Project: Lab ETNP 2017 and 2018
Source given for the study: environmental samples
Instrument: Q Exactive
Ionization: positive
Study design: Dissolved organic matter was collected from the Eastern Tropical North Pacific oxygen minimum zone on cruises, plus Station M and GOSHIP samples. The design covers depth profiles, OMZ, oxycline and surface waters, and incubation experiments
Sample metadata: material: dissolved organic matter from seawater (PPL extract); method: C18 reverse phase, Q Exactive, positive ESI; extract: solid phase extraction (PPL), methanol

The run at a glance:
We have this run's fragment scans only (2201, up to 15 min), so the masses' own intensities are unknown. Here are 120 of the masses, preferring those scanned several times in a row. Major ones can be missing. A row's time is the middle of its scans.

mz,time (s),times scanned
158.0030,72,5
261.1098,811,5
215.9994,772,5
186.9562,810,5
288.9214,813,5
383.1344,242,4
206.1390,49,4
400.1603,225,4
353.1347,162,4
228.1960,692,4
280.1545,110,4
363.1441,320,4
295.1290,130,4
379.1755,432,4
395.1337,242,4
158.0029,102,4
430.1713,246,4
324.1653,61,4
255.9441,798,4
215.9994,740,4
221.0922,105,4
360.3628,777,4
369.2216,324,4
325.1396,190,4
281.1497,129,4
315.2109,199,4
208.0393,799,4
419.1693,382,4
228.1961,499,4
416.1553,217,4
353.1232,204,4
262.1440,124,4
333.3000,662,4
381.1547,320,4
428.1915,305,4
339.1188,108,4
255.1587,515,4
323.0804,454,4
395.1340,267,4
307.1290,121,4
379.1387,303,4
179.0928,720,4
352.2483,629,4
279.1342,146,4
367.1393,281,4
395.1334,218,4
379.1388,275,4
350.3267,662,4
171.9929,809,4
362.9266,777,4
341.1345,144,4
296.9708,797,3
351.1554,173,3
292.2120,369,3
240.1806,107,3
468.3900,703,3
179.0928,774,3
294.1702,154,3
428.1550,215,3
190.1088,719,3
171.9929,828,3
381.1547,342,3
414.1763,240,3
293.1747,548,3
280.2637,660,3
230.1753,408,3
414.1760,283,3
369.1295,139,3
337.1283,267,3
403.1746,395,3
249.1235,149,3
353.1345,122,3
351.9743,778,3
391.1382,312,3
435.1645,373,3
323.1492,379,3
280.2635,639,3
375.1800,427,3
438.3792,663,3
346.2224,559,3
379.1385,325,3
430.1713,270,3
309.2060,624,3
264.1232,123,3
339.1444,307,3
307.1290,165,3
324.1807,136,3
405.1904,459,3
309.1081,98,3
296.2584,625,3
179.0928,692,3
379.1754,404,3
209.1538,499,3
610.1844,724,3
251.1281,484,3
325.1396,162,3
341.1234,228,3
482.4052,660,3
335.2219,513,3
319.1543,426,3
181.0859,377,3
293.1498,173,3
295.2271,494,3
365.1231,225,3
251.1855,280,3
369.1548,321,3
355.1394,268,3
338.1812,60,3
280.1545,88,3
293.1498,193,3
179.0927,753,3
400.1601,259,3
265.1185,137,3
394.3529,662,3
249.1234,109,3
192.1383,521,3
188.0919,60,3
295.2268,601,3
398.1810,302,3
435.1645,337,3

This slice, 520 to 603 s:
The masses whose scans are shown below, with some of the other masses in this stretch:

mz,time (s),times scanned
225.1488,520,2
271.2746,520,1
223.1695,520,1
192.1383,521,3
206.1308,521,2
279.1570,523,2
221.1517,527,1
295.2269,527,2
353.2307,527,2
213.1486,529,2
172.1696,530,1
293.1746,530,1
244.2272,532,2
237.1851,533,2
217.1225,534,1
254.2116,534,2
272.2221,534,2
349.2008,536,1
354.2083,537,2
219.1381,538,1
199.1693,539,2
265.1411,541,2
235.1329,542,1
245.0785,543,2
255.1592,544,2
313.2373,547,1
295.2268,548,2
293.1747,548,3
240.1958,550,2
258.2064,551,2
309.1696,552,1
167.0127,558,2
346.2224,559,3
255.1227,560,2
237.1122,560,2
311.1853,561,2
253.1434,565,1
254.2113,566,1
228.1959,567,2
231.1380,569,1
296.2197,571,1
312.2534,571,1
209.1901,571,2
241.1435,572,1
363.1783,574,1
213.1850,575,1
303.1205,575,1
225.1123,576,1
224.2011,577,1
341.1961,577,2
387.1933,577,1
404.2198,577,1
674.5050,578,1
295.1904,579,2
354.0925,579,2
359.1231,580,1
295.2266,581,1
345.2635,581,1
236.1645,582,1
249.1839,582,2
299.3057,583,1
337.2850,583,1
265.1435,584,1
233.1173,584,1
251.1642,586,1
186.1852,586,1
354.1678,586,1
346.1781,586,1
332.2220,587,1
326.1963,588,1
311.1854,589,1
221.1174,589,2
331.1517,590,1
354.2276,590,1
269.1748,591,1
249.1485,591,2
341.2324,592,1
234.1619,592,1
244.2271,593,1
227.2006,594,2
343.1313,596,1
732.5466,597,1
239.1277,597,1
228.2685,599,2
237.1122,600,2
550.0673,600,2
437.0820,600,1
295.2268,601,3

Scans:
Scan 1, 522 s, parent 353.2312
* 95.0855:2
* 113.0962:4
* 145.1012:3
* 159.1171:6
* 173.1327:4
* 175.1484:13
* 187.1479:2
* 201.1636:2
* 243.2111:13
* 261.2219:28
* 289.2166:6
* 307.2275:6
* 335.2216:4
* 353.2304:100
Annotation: Composition C20H33O5+; not identified further. This ion alone may not settle the call.
Assigned peaks: 95.0855 = C7H11+; 113.0962 = C7H13O+; 145.1012 = C11H13+; 159.1171 = C12H15+; 173.1327 = C13H17+; 175.1484 = C13H19+; 187.1479 = C14H19+; 201.1636 = C15H21+; 243.2111 = C18H27+; 261.2219 = C18H29O+ loss of C2H4O4; 289.2166 = C19H29O2+ loss of CH2O2 + H2O; 307.2275 = C19H31O3+ loss of CH2O2; 335.2216 = C20H31O4+ loss of H2O; 353.2304 = C20H33O5+ precursor

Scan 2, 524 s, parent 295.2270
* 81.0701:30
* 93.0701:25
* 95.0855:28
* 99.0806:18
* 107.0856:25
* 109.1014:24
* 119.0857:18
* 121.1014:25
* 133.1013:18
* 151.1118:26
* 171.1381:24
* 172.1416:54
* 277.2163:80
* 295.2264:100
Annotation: Composition C18H31O3+; not identified further.
Assigned peaks: 81.0701 = C6H9+; 93.0701 = C7H9+; 95.0855 = C7H11+; 99.0806 = C6H11O+; 107.0856 = C8H11+; 109.1014 = C8H13+; 119.0857 = C9H11+; 121.1014 = C9H13+; 133.1013 = C10H13+; 151.1118 = C10H15O+; 171.1381 = C10H19O2+; 277.2163 = C18H29O2+ loss of H2O; 295.2264 = C18H31O3+ precursor

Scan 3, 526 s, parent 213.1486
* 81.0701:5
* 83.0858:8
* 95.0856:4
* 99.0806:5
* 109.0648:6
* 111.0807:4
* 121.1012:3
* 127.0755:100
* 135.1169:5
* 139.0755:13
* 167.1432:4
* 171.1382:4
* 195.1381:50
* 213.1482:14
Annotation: Composition C12H21O3+; not identified further.
Assigned peaks: 81.0701 = C6H9+; 83.0858 = C6H11+; 99.0806 = C6H11O+; 109.0648 = C7H9O+; 111.0807 = C7H11O+; 127.0755 = C7H11O2+ loss of C5H10O; 135.1169 = C10H15+ loss of C2H6O3; 139.0755 = C8H11O2+ loss of C4H10O; 195.1381 = C12H19O2+ loss of H2O; 213.1482 = C12H21O3+ precursor

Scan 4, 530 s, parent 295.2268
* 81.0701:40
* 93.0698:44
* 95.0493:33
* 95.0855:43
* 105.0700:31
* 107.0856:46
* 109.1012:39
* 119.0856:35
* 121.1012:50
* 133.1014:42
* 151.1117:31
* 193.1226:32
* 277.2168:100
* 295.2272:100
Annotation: Composition C18H31O3+; not identified further.
Assigned peaks: 81.0701 = C6H9+; 93.0698 = C7H9+; 95.0493 = C6H7O+; 95.0855 = C7H11+; 105.0700 = C8H9+; 107.0856 = C8H11+; 109.1012 = C8H13+; 119.0856 = C9H11+; 121.1012 = C9H13+; 133.1014 = C10H13+; 151.1117 = C10H15O+; 193.1226 = C12H17O2+; 277.2168 = C18H29O2+ loss of H2O; 295.2272 = C18H31O3+ precursor

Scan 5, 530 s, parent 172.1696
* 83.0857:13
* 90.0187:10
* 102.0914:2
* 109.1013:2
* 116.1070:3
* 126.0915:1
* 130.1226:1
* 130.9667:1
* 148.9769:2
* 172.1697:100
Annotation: Ion C10H22NO+, likely [M+H]+ of C10H21NO; structure open.
Assigned peaks: 83.0857 = C6H11+ loss of C4H11NO; 102.0914 = C5H12NO+ loss of C5H10; 109.1013 = C8H13+; 116.1070 = C6H14NO+ loss of C4H8; 130.1226 = C7H16NO+ loss of C3H6; 172.1697 = C10H22NO+ precursor

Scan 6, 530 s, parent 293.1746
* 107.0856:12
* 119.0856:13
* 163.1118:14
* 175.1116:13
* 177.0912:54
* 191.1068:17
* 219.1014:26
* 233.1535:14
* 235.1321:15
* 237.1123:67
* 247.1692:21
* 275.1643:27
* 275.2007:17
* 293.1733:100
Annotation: Composition C17H25O4+; not identified further.
Assigned peaks: 107.0856 = C8H11+; 119.0856 = C9H11+; 163.1118 = C11H15O+; 175.1116 = C12H15O+; 177.0912 = C11H13O2+; 191.1068 = C12H15O2+; 219.1014 = C13H15O3+ loss of C4H10O; 233.1535 = C15H21O2+ loss of C2H4O2; 235.1321 = C14H19O3+ loss of C3H6O; 237.1123 = C13H17O4+ loss of C4H8; 247.1692 = C16H23O2+ loss of CH2O2; 275.1643 = C17H23O3+ loss of H2O; 293.1733 = C17H25O4+ precursor

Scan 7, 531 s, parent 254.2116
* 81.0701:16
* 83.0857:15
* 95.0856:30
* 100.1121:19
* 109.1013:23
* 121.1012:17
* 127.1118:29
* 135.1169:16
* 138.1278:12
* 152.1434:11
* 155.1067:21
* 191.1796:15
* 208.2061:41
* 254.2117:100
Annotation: Composition C15H28NO2+; not identified further.
Assigned peaks: 81.0701 = C6H9+; 83.0857 = C6H11+; 95.0856 = C7H11+; 100.1121 = C6H14N+; 109.1013 = C8H13+; 121.1012 = C9H13+; 127.1118 = C8H15O+; 135.1169 = C10H15+; 138.1278 = C9H16N+; 152.1434 = C10H18N+; 155.1067 = C9H15O2+ loss of C6H13N; 191.1796 = C14H23+ loss of CH5NO2; 208.2061 = C14H26N+ loss of CH2O2; 254.2117 = C15H28NO2+ precursor

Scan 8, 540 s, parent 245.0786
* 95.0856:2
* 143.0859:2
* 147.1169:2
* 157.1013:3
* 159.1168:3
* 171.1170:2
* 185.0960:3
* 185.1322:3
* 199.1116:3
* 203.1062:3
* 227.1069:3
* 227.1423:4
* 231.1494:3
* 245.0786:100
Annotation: Best ion formula, uncertain: C12H14NaO4+.

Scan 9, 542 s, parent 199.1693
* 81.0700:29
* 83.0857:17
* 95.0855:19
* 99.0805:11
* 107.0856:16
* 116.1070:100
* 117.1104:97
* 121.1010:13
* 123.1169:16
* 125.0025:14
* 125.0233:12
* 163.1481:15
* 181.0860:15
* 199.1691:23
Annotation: Ion C12H23O2+, likely [M+H]+ of C12H22O2; structure open.

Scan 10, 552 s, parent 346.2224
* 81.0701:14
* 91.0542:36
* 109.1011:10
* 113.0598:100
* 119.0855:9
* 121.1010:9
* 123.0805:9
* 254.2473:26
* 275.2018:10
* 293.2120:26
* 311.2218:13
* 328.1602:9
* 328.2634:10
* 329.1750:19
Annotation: Best ion formula, uncertain: C17H32NO6+. This scan alone may not settle the call.
Assigned peaks: 81.0701 = C6H9+; 91.0542 = C7H7+; 109.1011 = C8H13+; 113.0598 = C6H9O2+; 119.0855 = C9H11+; 121.1010 = C9H13+; 123.0805 = C8H11O+

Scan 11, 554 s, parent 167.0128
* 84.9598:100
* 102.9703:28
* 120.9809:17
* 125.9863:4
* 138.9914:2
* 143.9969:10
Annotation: Reads as inorganic or metal-containing ion.

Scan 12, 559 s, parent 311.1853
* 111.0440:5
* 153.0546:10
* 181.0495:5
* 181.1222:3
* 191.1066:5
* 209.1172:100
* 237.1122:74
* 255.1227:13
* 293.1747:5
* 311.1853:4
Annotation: Best ion formula, uncertain: C17H27O5+.
Assigned peaks: 111.0440 = C6H7O2+; 153.0546 = C8H9O3+; 181.0495 = C9H9O4+; 191.1066 = C12H15O2+; 209.1172 = C12H17O3+; 237.1122 = C13H17O4+ loss of C4H10O; 255.1227 = C13H19O5+ loss of C4H8; 293.1747 = C17H25O4+ loss of H2O; 311.1853 = C17H27O5+ precursor

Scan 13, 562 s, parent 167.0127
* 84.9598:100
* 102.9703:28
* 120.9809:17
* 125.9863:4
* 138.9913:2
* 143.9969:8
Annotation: Reads as inorganic or metal-containing ion.

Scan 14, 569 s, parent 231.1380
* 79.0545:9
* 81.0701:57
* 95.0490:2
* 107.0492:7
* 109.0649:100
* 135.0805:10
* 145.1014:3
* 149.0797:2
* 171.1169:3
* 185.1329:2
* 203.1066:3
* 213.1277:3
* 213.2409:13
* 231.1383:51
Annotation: Composition C15H19O2+; not identified further.
Assigned peaks: 79.0545 = C6H7+; 81.0701 = C6H9+; 107.0492 = C7H7O+; 109.0649 = C7H9O+; 135.0805 = C9H11O+ loss of C6H8O; 231.1383 = C15H19O2+ precursor

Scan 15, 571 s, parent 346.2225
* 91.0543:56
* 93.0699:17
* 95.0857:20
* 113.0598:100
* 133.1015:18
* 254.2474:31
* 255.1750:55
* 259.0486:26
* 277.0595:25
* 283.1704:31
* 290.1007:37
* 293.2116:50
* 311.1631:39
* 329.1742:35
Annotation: Composition C17H32NO6+; not identified further. This scan alone may not settle the call.
Assigned peaks: 91.0543 = C7H7+; 93.0699 = C7H9+; 95.0857 = C7H11+; 113.0598 = C6H9O2+; 133.1015 = C10H13+

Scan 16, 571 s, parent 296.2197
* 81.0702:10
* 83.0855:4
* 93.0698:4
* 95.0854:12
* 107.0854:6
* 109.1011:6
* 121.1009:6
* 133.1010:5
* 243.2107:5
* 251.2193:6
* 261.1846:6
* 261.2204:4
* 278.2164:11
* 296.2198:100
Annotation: Composition C15H31NNaO3+; not identified further. This ion alone may not settle the call.
Assigned peaks: 81.0702 = C6H9+; 83.0855 = C6H11+; 93.0698 = C7H9+; 95.0854 = C7H11+; 107.0854 = C8H11+; 109.1011 = C8H13+; 121.1009 = C9H13+; 133.1010 = C10H13+; 296.2198 = C15H31NNaO3+ precursor

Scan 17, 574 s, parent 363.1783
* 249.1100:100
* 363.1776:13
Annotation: Composition C18H28NaO6+; not identified further.
Assigned peaks: 249.1100 = C12H18NaO4+; 363.1776 = C18H28NaO6+ precursor

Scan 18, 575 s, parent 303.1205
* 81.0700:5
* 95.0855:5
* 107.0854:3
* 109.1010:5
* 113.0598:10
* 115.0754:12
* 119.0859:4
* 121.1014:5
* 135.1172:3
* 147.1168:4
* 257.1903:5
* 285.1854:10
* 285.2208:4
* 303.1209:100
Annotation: Ion C15H20NaO5+, likely [M+Na]+ of C15H20O5; structure open.
Assigned peaks: 81.0700 = C6H9+; 95.0855 = C7H11+; 107.0854 = C8H11+; 109.1010 = C8H13+; 113.0598 = C6H9O2+; 115.0754 = C6H11O2+; 119.0859 = C9H11+; 121.1014 = C9H13+; 135.1172 = C10H15+; 147.1168 = C11H15+; 303.1209 = C15H20NaO5+ precursor

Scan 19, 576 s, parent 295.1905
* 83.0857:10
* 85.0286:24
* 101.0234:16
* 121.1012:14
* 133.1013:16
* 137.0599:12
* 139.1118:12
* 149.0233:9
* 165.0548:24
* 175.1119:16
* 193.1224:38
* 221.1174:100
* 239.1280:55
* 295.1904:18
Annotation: Ion C17H27O4+, likely [M+H]+ of C17H26O4; structure open.
Assigned peaks: 83.0857 = C6H11+; 85.0286 = C4H5O2+; 101.0234 = C4H5O3+; 121.1012 = C9H13+; 133.1013 = C10H13+; 137.0599 = C8H9O2+; 139.1118 = C9H15O+; 149.0233 = C8H5O3+; 165.0548 = C9H9O3+; 175.1119 = C12H15O+; 193.1224 = C12H17O2+; 221.1174 = C13H17O3+ loss of C4H10O; 239.1280 = C13H19O4+ loss of C4H8; 295.1904 = C17H27O4+ precursor

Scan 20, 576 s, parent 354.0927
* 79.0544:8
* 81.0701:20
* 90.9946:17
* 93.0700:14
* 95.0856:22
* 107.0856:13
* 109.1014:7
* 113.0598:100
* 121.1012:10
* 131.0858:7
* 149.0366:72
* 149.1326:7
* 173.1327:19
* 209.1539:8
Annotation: By mass alone: 149.1326 C11H17+, 131.0858 C10H11+, 121.1012 C9H13+, 113.0598 C6H9O2+, 109.1014 C8H13+, 107.0856 C8H11+, 95.0856 C7H11+, 93.0700 C7H9+, 81.0701 C6H9+, 79.0544 C6H7+. Candidate ion formulas, none certain: C17H21ClNO3S+ 0.38.

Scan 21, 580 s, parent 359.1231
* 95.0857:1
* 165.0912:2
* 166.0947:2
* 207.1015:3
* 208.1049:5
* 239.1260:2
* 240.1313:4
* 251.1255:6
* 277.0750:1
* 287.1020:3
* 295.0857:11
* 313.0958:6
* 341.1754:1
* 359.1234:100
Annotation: By mass alone: 165.0912 C10H13O2+, 95.0857 C7H11+.

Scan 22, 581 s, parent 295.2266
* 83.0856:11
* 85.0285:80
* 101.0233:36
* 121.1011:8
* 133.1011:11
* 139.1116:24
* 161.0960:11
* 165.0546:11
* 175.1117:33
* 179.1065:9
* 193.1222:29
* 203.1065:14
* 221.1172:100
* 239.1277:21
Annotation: Composition C18H31O3+; not identified further. This scan alone may not settle the call.
Assigned peaks: 83.0856 = C6H11+; 85.0285 = C4H5O2+; 101.0233 = C4H5O3+; 121.1011 = C9H13+; 133.1011 = C10H13+; 139.1116 = C9H15O+; 161.0960 = C11H13O+; 179.1065 = C11H15O2+; 193.1222 = C12H17O2+

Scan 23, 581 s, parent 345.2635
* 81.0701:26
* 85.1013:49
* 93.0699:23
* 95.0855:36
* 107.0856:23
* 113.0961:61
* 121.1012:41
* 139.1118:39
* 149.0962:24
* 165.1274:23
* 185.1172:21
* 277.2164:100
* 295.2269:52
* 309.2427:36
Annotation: Tentatively the lipid FA 18:1;O3 methyl ester (C19H36O5, [M+H]+).
Assigned peaks: 81.0701 = C6H9+; 85.1013 = C6H13+; 93.0699 = C7H9+; 95.0855 = C7H11+; 107.0856 = C8H11+; 113.0961 = C7H13O+; 121.1012 = C9H13+; 139.1118 = C9H15O+; 149.0962 = C10H13O+; 165.1274 = C11H17O+; 185.1172 = C10H17O3+; 277.2164 = C18H29O2+; 295.2269 = C18H31O3+; 309.2427 = C19H33O3+ loss of 2 H2O

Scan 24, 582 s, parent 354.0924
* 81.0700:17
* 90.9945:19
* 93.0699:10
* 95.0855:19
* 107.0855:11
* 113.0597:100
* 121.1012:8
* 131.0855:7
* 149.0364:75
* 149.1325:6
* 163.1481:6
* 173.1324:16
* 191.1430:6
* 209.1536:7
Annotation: By mass alone: 149.1325 C11H17+, 131.0855 C10H11+, 121.1012 C9H13+, 113.0597 C6H9O2+, 107.0855 C8H11+, 95.0855 C7H11+, 93.0699 C7H9+, 81.0700 C6H9+. Candidate ion formulas, none certain: C17H21ClNO3S+ 0.32.

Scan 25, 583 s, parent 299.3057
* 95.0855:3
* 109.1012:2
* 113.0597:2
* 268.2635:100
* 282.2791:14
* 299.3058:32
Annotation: Tentatively N-[3-(methylamino)propyl]tetradecanamide, CCCCCCCCCCCCCC(=O)NCCCNC or a related isomer (C18H38N2O, [M+H]+).
Assigned peaks: 268.2635 = C17H34NO+ loss of CH5N; 282.2791 = C18H36NO+ loss of NH3; 299.3058 = C18H39N2O+ precursor

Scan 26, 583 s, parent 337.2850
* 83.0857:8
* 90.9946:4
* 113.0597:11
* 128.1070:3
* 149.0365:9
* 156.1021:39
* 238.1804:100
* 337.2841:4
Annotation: Ion C20H37N2O2+, likely [M+H]+ of C20H36N2O2; structure open.
Assigned peaks: 83.0857 = C6H11+; 113.0597 = C6H9O2+; 156.1021 = C8H14NO2+; 238.1804 = C14H24NO2+ loss of C6H13N; 337.2841 = C20H37N2O2+ precursor

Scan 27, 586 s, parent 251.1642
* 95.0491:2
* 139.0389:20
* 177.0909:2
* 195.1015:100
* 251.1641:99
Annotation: [M+H]+ of C15H22O3; best candidate, uncertain: 3,5-Di-Tert-Butyl-4-Hydroxybenzoic Acid, CC(C)(C)c1cc(C(=O)O)cc(C(C)(C)C)c1O. Likely class: Benzene and substituted derivatives.
Assigned peaks: 139.0389 = C7H7O3+; 195.1015 = C11H15O3+ loss of C4H8; 251.1641 = C15H23O3+ precursor
Chance of each structure for C15H22O3 [M+H]+: 3,5-Di-Tert-Butyl-4-Hydroxybenzoic Acid, CC(C)(C)c1cc(C(=O)O)cc(C(C)(C)C)c1O, p=57%; none of these, p=43%

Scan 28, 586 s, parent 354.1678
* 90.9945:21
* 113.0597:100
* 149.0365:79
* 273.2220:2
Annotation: Candidate ion formulas, none certain: C14H29NO7P+ 0.82. Under C14H29NO7P+: assigned product ions: 149.0365 C5H10O3P+, 113.0597 C6H9O2+.

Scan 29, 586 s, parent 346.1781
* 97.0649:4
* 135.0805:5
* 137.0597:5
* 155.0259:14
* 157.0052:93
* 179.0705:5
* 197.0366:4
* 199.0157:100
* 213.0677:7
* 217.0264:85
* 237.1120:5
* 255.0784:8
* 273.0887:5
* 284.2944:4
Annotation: Candidate ion formulas, none certain: C16H29NO5P+ 0.21.

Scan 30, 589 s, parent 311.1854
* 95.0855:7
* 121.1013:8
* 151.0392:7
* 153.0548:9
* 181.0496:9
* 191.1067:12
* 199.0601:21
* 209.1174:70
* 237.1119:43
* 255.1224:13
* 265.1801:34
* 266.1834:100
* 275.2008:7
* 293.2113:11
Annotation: Ion C17H27O5+, likely [M+H]+ of C17H26O5; structure open.
Assigned peaks: 95.0855 = C7H11+; 121.1013 = C9H13+; 151.0392 = C8H7O3+; 153.0548 = C8H9O3+; 181.0496 = C9H9O4+; 191.1067 = C12H15O2+; 199.0601 = C9H11O5+; 209.1174 = C12H17O3+; 237.1119 = C13H17O4+ loss of C4H10O; 255.1224 = C13H19O5+ loss of C4H8; 265.1801 = C16H25O3+ loss of CH2O2

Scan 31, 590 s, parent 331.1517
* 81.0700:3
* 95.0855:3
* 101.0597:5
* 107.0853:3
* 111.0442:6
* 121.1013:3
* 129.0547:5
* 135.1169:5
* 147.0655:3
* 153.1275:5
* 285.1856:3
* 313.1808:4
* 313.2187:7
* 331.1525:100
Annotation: Ion C17H24NaO5+, likely [M+Na]+ of C17H24O5; structure open. This scan alone may not settle the call.
Assigned peaks: 81.0700 = C6H9+; 95.0855 = C7H11+; 101.0597 = C5H9O2+; 107.0853 = C8H11+; 111.0442 = C6H7O2+; 121.1013 = C9H13+; 129.0547 = C6H9O3+; 135.1169 = C10H15+; 147.0655 = C6H11O4+; 153.1275 = C10H17O+; 331.1525 = C17H24NaO5+ precursor

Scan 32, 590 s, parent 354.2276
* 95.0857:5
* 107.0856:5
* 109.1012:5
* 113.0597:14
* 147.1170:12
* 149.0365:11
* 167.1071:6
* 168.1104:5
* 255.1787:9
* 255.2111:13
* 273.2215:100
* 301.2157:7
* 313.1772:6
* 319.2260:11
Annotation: Ion C19H32NO5+, likely [M+NH4]+ of C19H28O5; structure open.

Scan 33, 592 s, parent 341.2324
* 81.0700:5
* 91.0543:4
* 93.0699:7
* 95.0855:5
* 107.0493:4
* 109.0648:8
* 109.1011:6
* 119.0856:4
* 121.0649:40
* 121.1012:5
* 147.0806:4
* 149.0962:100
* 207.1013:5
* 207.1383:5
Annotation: Best ion formula, uncertain: C19H33O5+.
Assigned peaks: 81.0700 = C6H9+; 93.0699 = C7H9+; 95.0855 = C7H11+; 109.0648 = C7H9O+; 109.1011 = C8H13+; 121.0649 = C8H9O+; 121.1012 = C9H13+; 147.0806 = C10H11O+; 149.0962 = C10H13O+; 207.1383 = C13H19O2+

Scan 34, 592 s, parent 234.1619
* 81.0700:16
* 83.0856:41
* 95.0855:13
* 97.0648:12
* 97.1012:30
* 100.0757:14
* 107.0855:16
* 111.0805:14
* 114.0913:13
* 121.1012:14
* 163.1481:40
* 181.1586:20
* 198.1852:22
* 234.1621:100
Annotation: Tentatively 12-chlorododecanamide, NC(=O)CCCCCCCCCCCCl or a related isomer (C12H24ClNO, [M+H]+).
Assigned peaks: 81.0700 = C6H9+; 83.0856 = C6H11+; 95.0855 = C7H11+; 97.0648 = C6H9O+; 97.1012 = C7H13+; 100.0757 = C5H10NO+; 107.0855 = C8H11+; 111.0805 = C7H11O+; 114.0913 = C6H12NO+; 121.1012 = C9H13+; 198.1852 = C12H24NO+ loss of HCl; 234.1621 = C12H25ClNO+ precursor

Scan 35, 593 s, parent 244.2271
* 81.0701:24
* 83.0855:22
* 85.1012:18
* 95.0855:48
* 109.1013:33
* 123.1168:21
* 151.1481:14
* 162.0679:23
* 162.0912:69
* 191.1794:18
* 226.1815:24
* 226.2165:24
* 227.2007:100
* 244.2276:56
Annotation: Tentatively N-lauroylethanolamine, CCCCCCCCCCCC(=O)NCCO or a related isomer (C14H29NO2, [M+H]+).
Assigned peaks: 81.0701 = C6H9+; 83.0855 = C6H11+; 85.1012 = C6H13+; 95.0855 = C7H11+; 109.1013 = C8H13+; 123.1168 = C9H15+; 151.1481 = C11H19+; 191.1794 = C14H23+ loss of 2 H2O + NH3; 226.2165 = C14H28NO+ loss of H2O; 227.2007 = C14H27O2+ loss of NH3; 244.2276 = C14H30NO2+ precursor

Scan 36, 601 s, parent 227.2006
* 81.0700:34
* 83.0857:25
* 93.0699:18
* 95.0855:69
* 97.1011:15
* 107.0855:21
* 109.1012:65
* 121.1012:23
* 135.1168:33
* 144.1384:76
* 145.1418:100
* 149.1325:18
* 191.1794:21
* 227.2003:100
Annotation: Appears at about the same time as scan 35, and together they fit one molecule, C14H29NO2, as [M+H]+ there and [M+H-NH3]+ here. So this ion is probably C14H27O2+.
Assigned peaks: 81.0700 = C6H9+; 83.0857 = C6H11+; 93.0699 = C7H9+; 95.0855 = C7H11+; 97.1011 = C7H13+; 107.0855 = C8H11+; 109.1012 = C8H13+; 121.1012 = C9H13+; 149.1325 = C11H17+; 191.1794 = C14H23+ loss of 2 H2O; 227.2003 = C14H27O2+ precursor
Chance of each structure for C14H26O2 [M+H]+: 14-hydroxytetradec-9-en-2-one, CC(=O)CCCCCCC=CCCCCO, p=26%; none of these, p=74%

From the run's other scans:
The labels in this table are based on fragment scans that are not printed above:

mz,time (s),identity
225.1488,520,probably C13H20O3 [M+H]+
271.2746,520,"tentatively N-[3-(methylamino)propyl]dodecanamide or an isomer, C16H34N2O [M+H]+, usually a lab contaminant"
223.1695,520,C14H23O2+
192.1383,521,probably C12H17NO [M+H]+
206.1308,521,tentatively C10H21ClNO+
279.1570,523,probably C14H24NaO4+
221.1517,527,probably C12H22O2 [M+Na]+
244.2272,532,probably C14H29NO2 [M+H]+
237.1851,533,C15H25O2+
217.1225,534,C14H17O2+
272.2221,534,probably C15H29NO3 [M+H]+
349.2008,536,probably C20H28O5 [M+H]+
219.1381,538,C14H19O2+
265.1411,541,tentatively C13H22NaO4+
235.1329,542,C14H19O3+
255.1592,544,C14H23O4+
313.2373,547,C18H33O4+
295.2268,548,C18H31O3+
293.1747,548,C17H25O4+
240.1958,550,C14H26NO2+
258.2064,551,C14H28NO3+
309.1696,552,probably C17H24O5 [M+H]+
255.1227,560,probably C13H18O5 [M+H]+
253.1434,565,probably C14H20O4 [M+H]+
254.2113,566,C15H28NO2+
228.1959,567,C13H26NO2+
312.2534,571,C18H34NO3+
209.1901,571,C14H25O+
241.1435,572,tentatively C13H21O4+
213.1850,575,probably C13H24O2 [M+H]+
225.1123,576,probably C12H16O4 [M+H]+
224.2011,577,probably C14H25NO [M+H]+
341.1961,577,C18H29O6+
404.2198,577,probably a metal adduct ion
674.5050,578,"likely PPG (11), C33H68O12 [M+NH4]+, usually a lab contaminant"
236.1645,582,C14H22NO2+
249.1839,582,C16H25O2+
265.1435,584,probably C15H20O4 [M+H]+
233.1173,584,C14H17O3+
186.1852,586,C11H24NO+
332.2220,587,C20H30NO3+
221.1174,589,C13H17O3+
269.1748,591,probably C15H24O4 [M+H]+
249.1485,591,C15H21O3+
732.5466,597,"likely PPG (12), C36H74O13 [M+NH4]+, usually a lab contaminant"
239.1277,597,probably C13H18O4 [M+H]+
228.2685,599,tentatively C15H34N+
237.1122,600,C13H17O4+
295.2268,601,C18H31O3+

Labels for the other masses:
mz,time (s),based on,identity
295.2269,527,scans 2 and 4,C18H31O3+
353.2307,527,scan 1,probably C20H33O5+
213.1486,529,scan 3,C12H21O3+
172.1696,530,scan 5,probably C10H21NO [M+H]+
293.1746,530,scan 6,C17H25O4+
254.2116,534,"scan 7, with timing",probably [M+H-H2O]+ of the molecule that gives 272.2221 (C15H29NO3)
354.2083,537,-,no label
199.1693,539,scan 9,probably C12H22O2 [M+H]+
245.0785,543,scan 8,tentatively C12H14NaO4+
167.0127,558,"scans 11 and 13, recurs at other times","probably an inorganic or metal-containing ion (perhaps background, or a peak's tail)"
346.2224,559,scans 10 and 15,tentatively C17H32NO6+
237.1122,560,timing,probably [M+H-H2O]+ of the molecule that gives 255.1227 (C13H18O5)
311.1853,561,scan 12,tentatively C17H27O5+
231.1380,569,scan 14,C15H19O2+
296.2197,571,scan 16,probably C15H31NNaO3+
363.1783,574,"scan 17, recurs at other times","C18H28NaO6+ (perhaps background, or a peak's tail)"
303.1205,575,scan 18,probably C15H20O5 [M+Na]+
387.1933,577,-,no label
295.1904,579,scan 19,probably C17H26O4 [M+H]+
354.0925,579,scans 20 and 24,no label
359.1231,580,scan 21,no label
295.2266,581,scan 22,probably C18H31O3+
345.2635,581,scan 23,"tentatively FA 18:1;O3 methyl ester, C19H36O5 [M+H]+"
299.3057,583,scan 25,"tentatively N-[3-(methylamino)propyl]tetradecanamide or an isomer, C18H38N2O [M+H]+, usually a lab contaminant"
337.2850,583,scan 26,probably C20H36N2O2 [M+H]+
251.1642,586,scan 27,"tentatively 3,5-Di-Tert-Butyl-4-Hydroxybenzoic Acid, C15H22O3 [M+H]+, usually a lab contaminant"
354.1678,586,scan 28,no label
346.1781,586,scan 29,no label
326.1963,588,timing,probably [M+NH4]+ of the molecule that gives 331.1517 (C17H24O5)
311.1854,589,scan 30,probably C17H26O5 [M+H]+
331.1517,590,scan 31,probably C17H24O5 [M+Na]+
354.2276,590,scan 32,probably C19H28O5 [M+NH4]+
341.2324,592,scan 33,tentatively C19H33O5+
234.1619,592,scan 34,"tentatively 12-chlorododecanamide or an isomer, C12H24ClNO [M+H]+"
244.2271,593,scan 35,"tentatively N-lauroylethanolamine or an isomer, C14H29NO2 [M+H]+"
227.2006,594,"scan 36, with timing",probably [M+H-NH3]+ of the molecule that gives 244.2271 (tentatively N-lauroylethanolamine or an isomer)
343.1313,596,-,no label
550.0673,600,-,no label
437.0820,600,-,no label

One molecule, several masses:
- At 534 s, 2 masses probably come from one molecule, C15H29NO3: 272.2221 [M+H]+ and 254.2116 [M+H-H2O]+.
- At 560 s, 2 masses probably come from one molecule, C13H18O5: 255.1227 [M+H]+ and 237.1122 [M+H-H2O]+.
- At 590 s, 2 masses probably come from one molecule, C17H24O5: 331.1517 [M+Na]+ and 326.1963 [M+NH4]+.
- At 593 s, 2 masses probably come from one molecule, tentatively N-lauroylethanolamine or an isomer (C14H29NO2): 244.2271 [M+H]+ and 227.2006 [M+H-NH3]+.